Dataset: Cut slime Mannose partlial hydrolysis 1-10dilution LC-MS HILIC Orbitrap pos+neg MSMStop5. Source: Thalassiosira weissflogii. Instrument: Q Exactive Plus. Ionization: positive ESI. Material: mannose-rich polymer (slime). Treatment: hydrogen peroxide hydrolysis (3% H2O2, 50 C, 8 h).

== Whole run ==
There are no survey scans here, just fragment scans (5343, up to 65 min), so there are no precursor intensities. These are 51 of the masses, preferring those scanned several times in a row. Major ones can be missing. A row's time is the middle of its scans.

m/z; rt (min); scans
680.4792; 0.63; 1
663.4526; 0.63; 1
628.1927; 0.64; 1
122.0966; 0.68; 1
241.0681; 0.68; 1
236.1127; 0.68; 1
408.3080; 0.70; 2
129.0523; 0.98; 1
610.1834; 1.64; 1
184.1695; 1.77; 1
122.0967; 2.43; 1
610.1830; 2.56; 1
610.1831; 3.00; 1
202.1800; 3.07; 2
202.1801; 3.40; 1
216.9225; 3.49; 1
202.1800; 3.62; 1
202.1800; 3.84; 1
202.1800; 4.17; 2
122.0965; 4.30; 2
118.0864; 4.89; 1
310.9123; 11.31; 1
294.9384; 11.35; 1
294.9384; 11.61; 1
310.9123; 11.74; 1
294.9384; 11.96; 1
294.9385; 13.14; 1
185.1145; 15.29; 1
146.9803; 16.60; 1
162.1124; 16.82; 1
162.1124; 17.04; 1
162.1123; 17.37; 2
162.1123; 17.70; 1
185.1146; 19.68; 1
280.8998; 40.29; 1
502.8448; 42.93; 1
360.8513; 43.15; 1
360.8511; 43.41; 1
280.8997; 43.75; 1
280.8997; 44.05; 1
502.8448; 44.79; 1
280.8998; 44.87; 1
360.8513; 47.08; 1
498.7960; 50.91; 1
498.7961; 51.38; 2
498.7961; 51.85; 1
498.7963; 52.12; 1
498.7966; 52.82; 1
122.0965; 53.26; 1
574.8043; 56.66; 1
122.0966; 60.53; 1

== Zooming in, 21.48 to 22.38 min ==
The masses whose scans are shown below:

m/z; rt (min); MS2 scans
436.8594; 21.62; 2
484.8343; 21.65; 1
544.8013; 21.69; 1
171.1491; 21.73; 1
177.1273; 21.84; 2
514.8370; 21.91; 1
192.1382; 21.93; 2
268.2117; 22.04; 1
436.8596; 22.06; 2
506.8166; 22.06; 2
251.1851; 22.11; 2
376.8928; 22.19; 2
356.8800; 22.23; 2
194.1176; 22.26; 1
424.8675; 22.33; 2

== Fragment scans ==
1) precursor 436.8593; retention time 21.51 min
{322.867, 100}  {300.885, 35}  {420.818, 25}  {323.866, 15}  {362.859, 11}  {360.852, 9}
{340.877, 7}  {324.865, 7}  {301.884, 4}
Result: Likely inorganic or metal-containing ion. (p = 0.80)

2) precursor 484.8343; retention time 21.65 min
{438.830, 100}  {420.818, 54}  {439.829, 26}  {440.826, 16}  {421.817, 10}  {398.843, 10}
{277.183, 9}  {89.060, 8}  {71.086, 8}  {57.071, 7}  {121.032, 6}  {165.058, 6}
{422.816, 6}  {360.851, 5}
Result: Likely inorganic or metal-containing ion. (p = 0.80)

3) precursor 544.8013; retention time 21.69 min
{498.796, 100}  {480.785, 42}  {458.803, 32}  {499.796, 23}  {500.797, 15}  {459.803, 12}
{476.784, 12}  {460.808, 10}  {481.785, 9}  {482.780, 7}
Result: Likely inorganic or metal-containing ion. (p = 0.80)

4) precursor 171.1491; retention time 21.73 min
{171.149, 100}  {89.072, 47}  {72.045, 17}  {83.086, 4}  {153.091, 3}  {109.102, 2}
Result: [M+H]+ of C9H18N2O; best candidate, uncertain: 3-Cyclohexyl-1,1-dimethylurea, CN(C)C(=O)NC1CCCCC1. (p = 0.65).
Candidates for C9H18N2O [M+H]+, with the chance of each:
  3-Cyclohexyl-1,1-dimethylurea, CN(C)C(=O)NC1CCCCC1, p=0.65
  not listed, p=0.35
Peaks:
  m/z 72.045 C3H6NO+ (C6H13N lost)
  m/z 83.086 C6H11+ (C3H8N2O lost)
  m/z 89.072 C3H9N2O+ (C6H10 lost)
  m/z 109.102 C8H13+ (CH6N2O lost)
  m/z 171.149 precursor

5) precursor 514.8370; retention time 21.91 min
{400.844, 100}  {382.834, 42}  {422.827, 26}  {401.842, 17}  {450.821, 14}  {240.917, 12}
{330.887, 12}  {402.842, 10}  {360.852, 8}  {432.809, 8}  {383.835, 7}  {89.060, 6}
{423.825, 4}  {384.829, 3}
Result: Likely inorganic or metal-containing ion. (p = 0.80)

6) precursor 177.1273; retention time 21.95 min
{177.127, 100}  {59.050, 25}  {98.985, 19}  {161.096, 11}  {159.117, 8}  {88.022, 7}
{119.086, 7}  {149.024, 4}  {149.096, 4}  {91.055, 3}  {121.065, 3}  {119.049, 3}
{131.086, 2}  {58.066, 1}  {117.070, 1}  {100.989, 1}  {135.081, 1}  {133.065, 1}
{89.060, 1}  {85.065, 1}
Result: Likely formula C12H16O ([M+H]+, ion C12H17O+). (p = 0.89).
Peaks:
  m/z 59.050 C3H7O+
  m/z 91.055 C7H7+ (C5H10O lost)
  m/z 117.070 C9H9+ (C3H8O lost)
  m/z 119.049 C8H7O+ (C4H10 lost)
  m/z 119.086 C9H11+ (C3H6O lost)
  m/z 121.065 C8H9O+ (C4H8 lost)
  m/z 131.086 C10H11+ (C2H6O lost)
  m/z 149.096 C10H13O+ (C2H4 lost)
  m/z 159.117 C12H15+ (H2O lost)
  m/z 161.096 C11H13O+ (CH4 lost)
  m/z 177.127 precursor

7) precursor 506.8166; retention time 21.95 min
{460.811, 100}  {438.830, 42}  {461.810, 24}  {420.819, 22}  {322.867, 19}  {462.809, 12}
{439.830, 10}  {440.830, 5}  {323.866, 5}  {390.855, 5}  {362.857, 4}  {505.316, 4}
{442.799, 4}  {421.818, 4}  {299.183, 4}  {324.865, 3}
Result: Likely inorganic or metal-containing ion. (p = 0.80)

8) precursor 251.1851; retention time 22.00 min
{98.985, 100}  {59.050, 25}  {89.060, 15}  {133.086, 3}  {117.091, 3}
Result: The ion is C12H27O5+. Much of the strong signal is not assigned to this ion.

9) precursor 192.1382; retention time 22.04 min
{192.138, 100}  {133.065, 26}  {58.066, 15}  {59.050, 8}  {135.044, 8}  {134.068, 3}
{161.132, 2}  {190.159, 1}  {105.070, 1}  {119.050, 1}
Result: Likely formula C12H17NO ([M+H]+, ion C12H18NO+). (p = 0.75).
Peaks:
  m/z 58.066 C3H8N+
  m/z 59.050 C3H7O+
  m/z 133.065 C9H9O+ (C3H9N lost)
  m/z 192.138 precursor

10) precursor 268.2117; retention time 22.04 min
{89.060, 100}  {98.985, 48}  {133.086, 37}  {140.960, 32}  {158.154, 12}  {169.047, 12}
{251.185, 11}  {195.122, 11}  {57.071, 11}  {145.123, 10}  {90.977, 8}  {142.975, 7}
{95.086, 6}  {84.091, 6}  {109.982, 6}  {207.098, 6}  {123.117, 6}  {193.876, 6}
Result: Likely Tetraethyleneglycol monobutyl ether, CCCCOCCOCCOCCOCCO or a close isomer (C12H26O5, [M+NH4]+). (p = 0.87). Likely class: Organooxygen compounds.
Candidates for C12H26O5 [M+NH4]+, with the chance of each:
  Tetraethyleneglycol monobutyl ether, CCCCOCCOCCOCCOCCO, p=0.42
  not listed, p=0.58
Peaks:
  m/z 57.071 C4H9+
  m/z 89.060 C4H9O2+
  m/z 95.086 C7H11+
  m/z 123.117 C9H15+
  m/z 133.086 C6H13O3+
  m/z 145.123 C8H17O2+
  m/z 158.154 C9H20NO+
  m/z 195.122 C8H19O5+ (C4H11N lost)
  m/z 251.185 C12H27O5+ (NH3 lost)

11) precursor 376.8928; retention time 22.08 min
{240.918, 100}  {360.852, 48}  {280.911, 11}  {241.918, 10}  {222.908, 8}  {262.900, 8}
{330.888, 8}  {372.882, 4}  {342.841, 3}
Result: Likely inorganic or metal-containing ion. (p = 0.80)

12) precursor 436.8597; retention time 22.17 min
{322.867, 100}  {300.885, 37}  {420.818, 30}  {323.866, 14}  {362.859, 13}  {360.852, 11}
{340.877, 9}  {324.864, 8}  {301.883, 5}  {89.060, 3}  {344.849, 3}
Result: Likely inorganic or metal-containing ion. (p = 0.80)

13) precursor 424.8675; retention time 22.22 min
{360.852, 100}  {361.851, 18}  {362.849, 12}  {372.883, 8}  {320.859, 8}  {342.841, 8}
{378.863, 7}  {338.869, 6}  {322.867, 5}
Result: Likely inorganic or metal-containing ion. (p = 0.80)

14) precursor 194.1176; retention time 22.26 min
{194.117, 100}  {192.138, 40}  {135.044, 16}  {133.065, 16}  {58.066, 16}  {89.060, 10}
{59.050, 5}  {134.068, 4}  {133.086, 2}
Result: Likely formula C11H15NO2 ([M+H]+, ion C11H16NO2+). (p = 0.81).
Candidates for C11H15NO2 [M+H]+, with the chance of each:
  3,4-Methylenedioxy-N-methylamphetamine (MDMA), CNC(C)Cc1ccc2c(c1)OCO2, p=0.44
  1,3-Benzodioxolylbutanamine, CCC(N)Cc1ccc2c(c1)OCO2, p=0.07
  CNC(C)Cc1ccc2cc1OCO2, p=0.04
  not listed, p=0.45
Peaks:
  m/z 58.066 C3H8N+
  m/z 59.050 C3H7O+
  m/z 133.065 C9H9O+ (C2H7NO lost)
  m/z 135.044 C8H7O2+ (C3H9N lost)
  m/z 194.117 precursor

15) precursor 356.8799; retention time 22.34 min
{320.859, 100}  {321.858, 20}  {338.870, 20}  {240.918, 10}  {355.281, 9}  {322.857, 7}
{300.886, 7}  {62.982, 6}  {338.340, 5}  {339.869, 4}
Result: Likely inorganic or metal-containing ion. (p = 0.80)

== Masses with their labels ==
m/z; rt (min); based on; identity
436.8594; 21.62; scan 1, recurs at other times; probably an inorganic or metal-containing ion (perhaps background, or a peak's tail)
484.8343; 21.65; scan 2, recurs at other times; probably an inorganic or metal-containing ion (perhaps background, or a peak's tail)
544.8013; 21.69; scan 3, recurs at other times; probably an inorganic or metal-containing ion (perhaps background, or a peak's tail)
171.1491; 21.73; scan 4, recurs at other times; tentatively 3-Cyclohexyl-1,1-dimethylurea, C9H18N2O [M+H]+ (perhaps background, or a peak's tail)
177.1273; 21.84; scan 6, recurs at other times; probably C12H16O [M+H]+ (perhaps background, or a peak's tail)
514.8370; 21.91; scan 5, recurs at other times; probably an inorganic or metal-containing ion (perhaps background, or a peak's tail)
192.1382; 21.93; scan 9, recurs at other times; probably C12H17NO [M+H]+ (perhaps background, or a peak's tail)
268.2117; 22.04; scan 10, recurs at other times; likely Tetraethyleneglycol monobutyl ether or an isomer, C12H26O5 [M+NH4]+, usually a lab contaminant (perhaps background, or a peak's tail)
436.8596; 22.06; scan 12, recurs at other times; probably an inorganic or metal-containing ion (perhaps background, or a peak's tail)
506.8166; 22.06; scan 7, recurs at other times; probably an inorganic or metal-containing ion (perhaps background, or a peak's tail)
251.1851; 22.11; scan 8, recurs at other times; probably C12H27O5+ (the spectrum may be mixed) (perhaps background, or a peak's tail)
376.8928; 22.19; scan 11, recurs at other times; probably an inorganic or metal-containing ion (perhaps background, or a peak's tail)
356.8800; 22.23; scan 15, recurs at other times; probably an inorganic or metal-containing ion (perhaps background, or a peak's tail)
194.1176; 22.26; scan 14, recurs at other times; probably C11H15NO2 [M+H]+ (perhaps background, or a peak's tail)
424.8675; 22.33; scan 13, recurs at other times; probably an inorganic or metal-containing ion (perhaps background, or a peak's tail)